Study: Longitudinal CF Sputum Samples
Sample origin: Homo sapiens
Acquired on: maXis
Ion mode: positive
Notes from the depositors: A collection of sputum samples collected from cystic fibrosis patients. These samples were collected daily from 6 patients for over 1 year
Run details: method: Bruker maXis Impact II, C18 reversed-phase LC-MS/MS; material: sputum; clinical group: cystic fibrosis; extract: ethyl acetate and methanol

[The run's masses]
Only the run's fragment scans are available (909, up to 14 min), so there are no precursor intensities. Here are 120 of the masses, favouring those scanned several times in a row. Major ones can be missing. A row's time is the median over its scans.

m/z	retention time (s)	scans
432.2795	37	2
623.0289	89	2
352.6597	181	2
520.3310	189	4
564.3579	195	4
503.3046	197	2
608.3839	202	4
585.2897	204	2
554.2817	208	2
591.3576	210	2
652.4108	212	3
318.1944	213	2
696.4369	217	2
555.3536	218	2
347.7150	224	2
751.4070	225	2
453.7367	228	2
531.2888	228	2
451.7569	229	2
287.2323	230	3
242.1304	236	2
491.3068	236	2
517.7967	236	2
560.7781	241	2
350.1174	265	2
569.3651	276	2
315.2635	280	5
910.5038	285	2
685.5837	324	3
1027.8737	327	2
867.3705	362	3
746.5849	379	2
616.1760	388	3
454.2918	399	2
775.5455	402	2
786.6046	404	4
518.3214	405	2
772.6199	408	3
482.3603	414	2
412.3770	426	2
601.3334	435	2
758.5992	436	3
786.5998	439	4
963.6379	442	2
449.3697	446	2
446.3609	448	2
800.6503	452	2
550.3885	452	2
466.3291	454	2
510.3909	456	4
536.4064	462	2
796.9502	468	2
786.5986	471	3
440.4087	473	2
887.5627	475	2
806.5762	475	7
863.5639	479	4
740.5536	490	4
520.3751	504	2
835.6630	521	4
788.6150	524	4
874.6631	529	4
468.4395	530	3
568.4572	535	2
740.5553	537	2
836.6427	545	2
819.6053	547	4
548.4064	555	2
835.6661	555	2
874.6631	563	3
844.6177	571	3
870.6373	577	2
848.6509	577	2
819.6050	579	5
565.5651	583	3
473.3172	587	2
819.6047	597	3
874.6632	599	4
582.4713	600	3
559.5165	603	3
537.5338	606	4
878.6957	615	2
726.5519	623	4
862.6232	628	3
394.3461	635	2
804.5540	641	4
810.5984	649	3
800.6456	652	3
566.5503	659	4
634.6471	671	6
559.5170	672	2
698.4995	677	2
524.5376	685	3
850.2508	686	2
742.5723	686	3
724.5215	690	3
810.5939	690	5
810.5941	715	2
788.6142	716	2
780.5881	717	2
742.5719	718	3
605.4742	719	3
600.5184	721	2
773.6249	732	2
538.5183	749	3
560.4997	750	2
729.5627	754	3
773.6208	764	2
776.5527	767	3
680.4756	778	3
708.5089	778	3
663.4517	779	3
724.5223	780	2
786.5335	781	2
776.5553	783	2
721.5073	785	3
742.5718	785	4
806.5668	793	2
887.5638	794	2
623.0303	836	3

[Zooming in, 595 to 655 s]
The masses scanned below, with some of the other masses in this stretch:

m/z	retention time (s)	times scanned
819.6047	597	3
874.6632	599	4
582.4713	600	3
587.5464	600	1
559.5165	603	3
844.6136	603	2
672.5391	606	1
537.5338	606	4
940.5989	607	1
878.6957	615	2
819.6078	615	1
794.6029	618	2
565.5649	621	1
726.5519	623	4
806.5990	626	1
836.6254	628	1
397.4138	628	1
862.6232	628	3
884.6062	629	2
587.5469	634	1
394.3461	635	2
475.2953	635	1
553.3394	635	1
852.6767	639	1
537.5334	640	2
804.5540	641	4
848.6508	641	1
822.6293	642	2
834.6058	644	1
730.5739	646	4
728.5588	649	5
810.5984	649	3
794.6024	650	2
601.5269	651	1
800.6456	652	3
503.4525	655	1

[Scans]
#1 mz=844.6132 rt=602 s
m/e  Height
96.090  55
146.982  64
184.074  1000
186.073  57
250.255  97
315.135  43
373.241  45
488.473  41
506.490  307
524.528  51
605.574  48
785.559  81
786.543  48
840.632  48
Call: Ion formula probably C48H88NNaO7P+. Estimated probability 0.86. Likely class: Glycerophospholipids. A better scan would help confirm this.
Peaks: m/z 186.073 C6H13NNaO4+; m/z 786.543 C44H78NNaO7P+

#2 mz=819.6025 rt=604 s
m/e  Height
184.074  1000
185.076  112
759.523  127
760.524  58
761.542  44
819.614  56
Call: A weak lead: SM 42:7;O3, C47H83N2O7P, [M+H]+. Estimated probability 0.65.
Peaks: m/z 759.523 C45H76O7P+; m/z 761.542 C45H78O7P+

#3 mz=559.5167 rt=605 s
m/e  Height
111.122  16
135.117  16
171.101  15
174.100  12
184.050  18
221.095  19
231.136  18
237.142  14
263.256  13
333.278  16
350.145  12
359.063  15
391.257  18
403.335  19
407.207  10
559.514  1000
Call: The ion is C34H68N2NaO2+. Another ion of the same compound would help confirm this.

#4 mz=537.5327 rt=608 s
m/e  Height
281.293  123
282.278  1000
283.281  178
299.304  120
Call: Tentatively N-[2-(hexadecanoylamino)ethyl]hexadecanamide, CCCCCCCCCCCCCCCC(=O)NCCNC(=O)CCCCCCCCCCCCCCC or a related isomer (C34H68N2O2, [M+H]+). Estimated probability 0.68. Likely class: Fatty Acyls.
Peaks: m/z 281.293 C18H37N2+; m/z 282.278 C18H36NO+; m/z 299.304 C18H39N2O+

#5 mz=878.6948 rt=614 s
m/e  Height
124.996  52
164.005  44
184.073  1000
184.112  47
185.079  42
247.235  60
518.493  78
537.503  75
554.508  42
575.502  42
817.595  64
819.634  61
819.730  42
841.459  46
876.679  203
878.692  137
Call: C52H97NO7P+; most likely C52H96NO7P as [M+H]+. No structure assigned. Estimated probability 0.75.
Peaks: m/z 184.112 C13H14N+; m/z 518.493 C34H64NO2+; m/z 537.503 C38H65O+; m/z 575.502 C37H67O4+; m/z 878.692 C52H97NO7P+ precursor

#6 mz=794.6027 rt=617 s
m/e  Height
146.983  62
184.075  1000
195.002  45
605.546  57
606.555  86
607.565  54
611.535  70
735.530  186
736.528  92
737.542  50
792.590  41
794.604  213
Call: Ion formula probably C46H85NO7P+. A better scan would help confirm this. Estimated probability 0.83.
Peaks: m/z 146.983 C4H4O4P+; m/z 607.565 C39H75O4+; m/z 735.530 C43H76O7P+; m/z 736.528 C42H75NO7P+; m/z 737.542 C43H78O7P+; m/z 794.604 C46H85NO7P+ precursor

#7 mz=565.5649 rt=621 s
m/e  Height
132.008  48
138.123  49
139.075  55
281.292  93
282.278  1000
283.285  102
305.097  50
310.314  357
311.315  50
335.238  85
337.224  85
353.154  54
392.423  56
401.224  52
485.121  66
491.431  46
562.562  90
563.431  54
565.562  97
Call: Tentatively N-[2-(hexadecanoylamino)ethyl]octadecanamide, CCCCCCCCCCCCCCCCCC(=O)NCCNC(=O)CCCCCCCCCCCCCCC or a related isomer (C36H72N2O2, [M+H]+). A better scan would help confirm this. Estimated probability 0.69.
Peaks: m/z 139.075 C8H11O2+; m/z 281.292 C18H37N2+; m/z 282.278 C18H36NO+; m/z 392.423 C27H54N+; m/z 565.562 C36H73N2O2+ precursor

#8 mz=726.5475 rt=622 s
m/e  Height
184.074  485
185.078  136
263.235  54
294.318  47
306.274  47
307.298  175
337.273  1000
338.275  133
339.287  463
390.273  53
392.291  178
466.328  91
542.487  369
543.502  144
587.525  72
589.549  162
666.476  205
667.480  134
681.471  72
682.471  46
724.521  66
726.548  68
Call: C41H77NO7P+; most likely C41H76NO7P as [M+H]+. No structure assigned. Estimated probability 0.89. Likely class: Glycerophospholipids. A better scan would help confirm this.
Peaks: m/z 263.235 C18H31O+; m/z 307.298 C21H39O+; m/z 337.273 C21H37O3+; m/z 339.287 C21H39O3+; m/z 390.273 C20H41NO4P+; m/z 466.328 C23H49NO6P+; m/z 726.548 C41H77NO7P+ precursor

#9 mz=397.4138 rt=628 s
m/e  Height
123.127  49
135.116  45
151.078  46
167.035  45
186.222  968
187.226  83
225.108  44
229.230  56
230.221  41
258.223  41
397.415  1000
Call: Ion formula probably C25H53N2O+. A better scan would help confirm this. Estimated probability 0.84.
Candidates for C25H52N2O [M+H]+, with the chance of each: 0.28 1,3-didodecylurea, CCCCCCCCCCCCNC(=O)NCCCCCCCCCCCC; 0.72 not listed
Peaks: m/z 135.116 C10H15+; m/z 186.222 C12H28N+; m/z 397.415 C25H53N2O+ precursor

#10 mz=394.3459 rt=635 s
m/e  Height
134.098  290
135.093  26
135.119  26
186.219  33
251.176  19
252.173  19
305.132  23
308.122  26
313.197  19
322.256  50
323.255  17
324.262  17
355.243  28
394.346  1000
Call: Ion formula probably C28H44N+. A better scan would help confirm this.

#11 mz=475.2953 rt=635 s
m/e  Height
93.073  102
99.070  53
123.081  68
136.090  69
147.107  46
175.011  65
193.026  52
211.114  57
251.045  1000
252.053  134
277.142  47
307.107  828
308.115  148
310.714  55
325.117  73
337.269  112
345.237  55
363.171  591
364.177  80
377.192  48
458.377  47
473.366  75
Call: Tentatively bis(2,4-ditert-butylphenyl) hydrogen phosphate, CC(C)(C)c1ccc(OP(=O)(O)Oc2ccc(C(C)(C)C)cc2C(C)(C)C)c(C(C)(C)C)c1 (C28H43O4P, [M+H]+). Estimated probability 0.67. Likely class: Organic phosphoric acids and derivatives.
Candidates for C28H43O4P [M+H]+, with the chance of each: 0.67 bis(2,4-ditert-butylphenyl) hydrogen phosphate, CC(C)(C)c1ccc(OP(=O)(O)Oc2ccc(C(C)(C)C)cc2C(C)(C)C)c(C(C)(C)C)c1; 0.33 not listed
Peaks: m/z 123.081 C8H11O+; m/z 251.045 C12H12O4P+; m/z 307.107 C16H20O4P+; m/z 363.171 C20H28O4P+

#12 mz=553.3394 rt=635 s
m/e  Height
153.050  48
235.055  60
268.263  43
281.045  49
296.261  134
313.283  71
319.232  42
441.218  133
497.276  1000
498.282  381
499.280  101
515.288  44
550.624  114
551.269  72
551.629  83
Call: Ion formula probably C32H51NaO4P+. Another ion of the same compound would help confirm this. Estimated probability 0.70.
Peaks: m/z 441.218 C24H35NaO4P+; m/z 497.276 C28H43NaO4P+

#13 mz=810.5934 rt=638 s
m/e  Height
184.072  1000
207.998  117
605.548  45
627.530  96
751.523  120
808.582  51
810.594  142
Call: Likely the lipid PC 38:4 (C46H84NO8P, [M+H]+). Estimated probability 0.75.
Peaks: m/z 605.548 C39H73O4+; m/z 751.523 C43H76O8P+; m/z 810.594 C46H85NO8P+ precursor

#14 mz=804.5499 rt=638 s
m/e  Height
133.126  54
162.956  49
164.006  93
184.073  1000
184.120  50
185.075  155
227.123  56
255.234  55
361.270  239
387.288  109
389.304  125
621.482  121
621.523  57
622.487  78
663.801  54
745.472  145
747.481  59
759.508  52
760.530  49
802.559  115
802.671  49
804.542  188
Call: Likely the lipid PC 38:7 (C46H78NO8P, [M+H]+). Estimated probability 0.80.
Peaks: m/z 361.270 C23H37O3+; m/z 387.288 C25H39O3+; m/z 389.304 C25H41O3+; m/z 745.472 C43H70O8P+; m/z 760.530 C44H75NO7P+; m/z 804.542 C46H79NO8P+ precursor

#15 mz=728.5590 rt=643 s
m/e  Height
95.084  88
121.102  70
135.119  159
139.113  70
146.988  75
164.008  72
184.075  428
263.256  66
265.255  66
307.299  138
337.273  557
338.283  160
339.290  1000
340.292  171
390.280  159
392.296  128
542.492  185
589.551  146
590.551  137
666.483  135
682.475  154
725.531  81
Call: The ion is C41H79NO7P+. Estimated probability 1.00. Likely class: Glycerophospholipids.
Peaks: m/z 95.084 C7H11+; m/z 121.102 C9H13+; m/z 139.113 C9H15O+; m/z 307.299 C21H39O+; m/z 337.273 C21H37O3+; m/z 339.290 C21H39O3+; m/z 390.280 C27H36NO+; m/z 392.296 C27H38NO+; m/z 542.492 C36H64NO2+; m/z 590.551 C38H72NO3+; m/z 666.483 C38H69NO6P+

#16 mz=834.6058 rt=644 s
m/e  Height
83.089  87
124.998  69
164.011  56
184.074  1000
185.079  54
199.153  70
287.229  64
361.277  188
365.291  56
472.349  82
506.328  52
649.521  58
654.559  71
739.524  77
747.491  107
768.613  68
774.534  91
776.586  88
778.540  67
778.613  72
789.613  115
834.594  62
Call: A weak lead: PC 40:6, C48H84NO8P, [M+H]+. A better scan would help confirm this. Estimated probability 0.67.
Peaks: m/z 164.011 C4H7NO4P+; m/z 739.524 C42H76O8P+; m/z 747.491 C43H72O8P+; m/z 774.534 C45H77NO7P+; m/z 778.540 C44H77NO8P+; m/z 834.594 C48H85NO8P+ precursor

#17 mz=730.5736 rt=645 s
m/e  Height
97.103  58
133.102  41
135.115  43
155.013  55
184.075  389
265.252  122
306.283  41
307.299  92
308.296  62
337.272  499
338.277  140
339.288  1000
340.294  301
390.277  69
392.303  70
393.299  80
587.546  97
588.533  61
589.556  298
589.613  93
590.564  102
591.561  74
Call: The ion is C41H81NO7P+. Estimated probability 1.00.
Peaks: m/z 133.102 C10H13+; m/z 265.252 C18H33O+; m/z 307.299 C21H39O+; m/z 308.296 C20H38NO+; m/z 337.272 C21H37O3+; m/z 339.288 C21H39O3+; m/z 393.299 C24H41O4+; m/z 588.533 C38H70NO3+; m/z 589.556 C39H73O3+; m/z 590.564 C35H77NO3P+

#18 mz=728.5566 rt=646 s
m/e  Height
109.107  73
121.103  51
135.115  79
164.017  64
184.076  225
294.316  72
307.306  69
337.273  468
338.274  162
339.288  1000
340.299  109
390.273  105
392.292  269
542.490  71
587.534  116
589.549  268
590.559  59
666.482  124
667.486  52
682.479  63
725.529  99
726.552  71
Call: The ion is C41H79NO7P+. Estimated probability 0.98. Likely class: Glycerophospholipids.
Peaks: m/z 135.115 C10H15+; m/z 294.316 C20H40N+; m/z 337.273 C21H37O3+; m/z 339.288 C21H39O3+; m/z 340.299 C24H38N+; m/z 390.273 C20H41NO4P+; m/z 542.490 C36H64NO2+; m/z 587.534 C39H71O3+; m/z 666.482 C38H69NO6P+

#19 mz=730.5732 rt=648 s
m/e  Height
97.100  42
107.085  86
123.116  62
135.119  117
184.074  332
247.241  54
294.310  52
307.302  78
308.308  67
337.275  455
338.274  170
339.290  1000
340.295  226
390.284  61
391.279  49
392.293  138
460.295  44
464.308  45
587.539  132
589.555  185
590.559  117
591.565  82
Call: The ion is C41H81NO7P+. Estimated probability 1.00. Likely class: Glycerophospholipids.
Peaks: m/z 97.100 C7H13+; m/z 107.085 C8H11+; m/z 123.116 C9H15+; m/z 247.241 C18H31+; m/z 337.275 C21H37O3+; m/z 339.290 C21H39O3+; m/z 587.539 C39H71O3+; m/z 589.555 C39H73O3+; m/z 590.559 C35H77NO3P+

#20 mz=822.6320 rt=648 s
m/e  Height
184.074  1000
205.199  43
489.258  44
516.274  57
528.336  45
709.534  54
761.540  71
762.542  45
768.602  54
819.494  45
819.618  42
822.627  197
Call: The ion is C46H90NNaO7P+. Estimated probability 0.95. Likely class: Glycerophospholipids. Another ion of the same compound would help confirm this.

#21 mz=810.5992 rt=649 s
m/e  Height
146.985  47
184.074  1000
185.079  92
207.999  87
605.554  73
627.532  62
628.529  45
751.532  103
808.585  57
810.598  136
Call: The ion is C44H86NNaO8P+. Estimated probability 0.95. Likely class: Glycerophospholipids.
Peaks: m/z 146.985 C4H4O4P+; m/z 605.554 C39H73O4+; m/z 628.529 C38H71NNaO4+; m/z 810.598 C44H86NNaO8P+ precursor

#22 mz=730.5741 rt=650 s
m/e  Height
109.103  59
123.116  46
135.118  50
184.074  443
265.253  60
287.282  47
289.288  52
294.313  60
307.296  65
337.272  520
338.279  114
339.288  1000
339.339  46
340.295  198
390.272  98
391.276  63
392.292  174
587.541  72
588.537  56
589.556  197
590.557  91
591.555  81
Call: The ion is C41H81NO7P+. Estimated probability 1.00. Likely class: Glycerophospholipids.
Peaks: m/z 123.116 C9H15+; m/z 135.118 C10H15+; m/z 265.253 C18H33O+; m/z 289.288 C21H37+; m/z 294.313 C20H40N+; m/z 337.272 C21H37O3+; m/z 338.279 C17H41NO3P+; m/z 339.288 C21H39O3+; m/z 587.541 C39H71O3+; m/z 589.556 C39H73O3+

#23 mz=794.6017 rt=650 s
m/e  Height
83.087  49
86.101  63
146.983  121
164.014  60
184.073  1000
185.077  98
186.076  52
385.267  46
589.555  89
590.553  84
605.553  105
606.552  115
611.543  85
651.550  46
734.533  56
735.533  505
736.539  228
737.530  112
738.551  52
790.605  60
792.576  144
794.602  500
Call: A weak lead: PC O-38:5, C46H84NO7P, [M+H]+. Estimated probability 0.58.
Peaks: m/z 146.983 C4H4O4P+; m/z 589.555 C39H73O3+; m/z 605.553 C39H73O4+; m/z 606.552 C35H77NO4P+; m/z 611.543 C41H71O3+; m/z 735.533 C43H76O7P+; m/z 794.602 C46H85NO7P+ precursor

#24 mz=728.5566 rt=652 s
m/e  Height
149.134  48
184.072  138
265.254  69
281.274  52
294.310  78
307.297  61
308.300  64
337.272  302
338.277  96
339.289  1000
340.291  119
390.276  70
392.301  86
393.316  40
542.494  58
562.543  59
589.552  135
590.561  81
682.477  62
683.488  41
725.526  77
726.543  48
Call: The ion is C41H79NO7P+. Estimated probability 0.91. Likely class: Glycerophospholipids.
Peaks: m/z 265.254 C18H33O+; m/z 307.297 C21H39O+; m/z 337.272 C21H37O3+; m/z 339.289 C21H39O3+; m/z 393.316 C28H41O+; m/z 542.494 C36H64NO2+; m/z 589.552 C39H73O3+

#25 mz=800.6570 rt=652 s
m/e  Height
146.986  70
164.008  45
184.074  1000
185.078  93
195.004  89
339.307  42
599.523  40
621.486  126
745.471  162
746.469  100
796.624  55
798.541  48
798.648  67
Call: C46H91NO7P+; most likely C46H90NO7P as [M+H]+. No structure assigned. Estimated probability 0.89.
Peaks: m/z 195.004 C5H8O6P+; m/z 621.486 C34H70O7P+

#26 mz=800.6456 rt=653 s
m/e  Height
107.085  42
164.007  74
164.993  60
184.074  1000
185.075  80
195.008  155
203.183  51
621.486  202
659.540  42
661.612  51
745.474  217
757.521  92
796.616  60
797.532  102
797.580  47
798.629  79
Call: C46H91NO7P+; most likely C46H90NO7P as [M+H]+. No structure assigned. A better scan would help confirm this. Estimated probability 0.89.
Peaks: m/z 107.085 C8H11+; m/z 164.993 C4H6O5P+; m/z 621.486 C34H70O7P+; m/z 659.540 C38H76O6P+; m/z 661.612 C43H81O4+

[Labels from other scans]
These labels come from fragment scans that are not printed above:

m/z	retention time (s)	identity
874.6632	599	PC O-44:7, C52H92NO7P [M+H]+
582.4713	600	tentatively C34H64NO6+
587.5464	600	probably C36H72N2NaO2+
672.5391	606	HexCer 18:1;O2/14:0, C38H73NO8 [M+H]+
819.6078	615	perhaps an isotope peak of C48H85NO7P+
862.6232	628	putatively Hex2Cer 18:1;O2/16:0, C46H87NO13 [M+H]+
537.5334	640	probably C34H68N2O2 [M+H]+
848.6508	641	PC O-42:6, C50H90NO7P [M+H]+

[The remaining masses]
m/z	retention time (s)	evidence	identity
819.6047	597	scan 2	tentatively SM 42:7;O3, C47H83N2O7P [M+H]+
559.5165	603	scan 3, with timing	probably [M+Na]+ of the molecule that gives 537.5338 (tentatively N-[2-(hexadecanoylamino)ethyl]hexadecanamide or an isomer), usually a lab contaminant
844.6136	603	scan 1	tentatively C48H88NNaO7P+
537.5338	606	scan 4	tentatively N-[2-(hexadecanoylamino)ethyl]hexadecanamide or an isomer, C34H68N2O2 [M+H]+, usually a lab contaminant
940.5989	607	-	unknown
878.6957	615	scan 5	probably C52H96NO7P [M+H]+
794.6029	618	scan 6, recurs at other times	tentatively C46H85NO7P+ (perhaps background, or a peak's tail)
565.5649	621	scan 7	tentatively N-[2-(hexadecanoylamino)ethyl]octadecanamide or an isomer, C36H72N2O2 [M+H]+, usually a lab contaminant
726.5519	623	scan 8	probably C41H76NO7P [M+H]+
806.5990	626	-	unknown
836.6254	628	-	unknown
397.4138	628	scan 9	tentatively C25H53N2O+
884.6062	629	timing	probably [M+Na]+ of the molecule that gives 862.6232 (putatively Hex2Cer 18:1;O2/16:0)
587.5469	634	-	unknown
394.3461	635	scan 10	tentatively C28H44N+
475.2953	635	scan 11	tentatively bis(2,4-ditert-butylphenyl) hydrogen phosphate, C28H43O4P [M+H]+, usually a lab contaminant
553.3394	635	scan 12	tentatively C32H51NaO4P+
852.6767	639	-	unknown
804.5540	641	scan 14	likely PC 38:7, C46H78NO8P [M+H]+
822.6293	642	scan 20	probably C46H90NNaO7P+
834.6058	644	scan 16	tentatively PC 40:6, C48H84NO8P [M+H]+
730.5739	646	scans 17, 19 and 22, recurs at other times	C41H81NO7P+ (perhaps background, or a peak's tail)
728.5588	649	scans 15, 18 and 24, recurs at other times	C41H79NO7P+ (perhaps background, or a peak's tail)
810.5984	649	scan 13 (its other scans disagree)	likely PC 38:4, C46H84NO8P [M+H]+
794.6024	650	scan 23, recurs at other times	tentatively PC O-38:5, C46H84NO7P [M+H]+ (perhaps background, or a peak's tail)
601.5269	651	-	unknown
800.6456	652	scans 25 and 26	probably C46H90NO7P [M+H]+
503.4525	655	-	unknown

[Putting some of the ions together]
- At 606 s, 2 masses probably come from one molecule, tentatively N-[2-(hexadecanoylamino)ethyl]hexadecanamide or an isomer (C34H68N2O2), usually a lab contaminant: 537.5338 [M+H]+ and 559.5165 [M+Na]+.
- At 628 s, 2 masses probably come from one molecule, putatively Hex2Cer 18:1;O2/16:0 (C46H87NO13): 862.6232 [M+H]+ and 884.6062 [M+Na]+.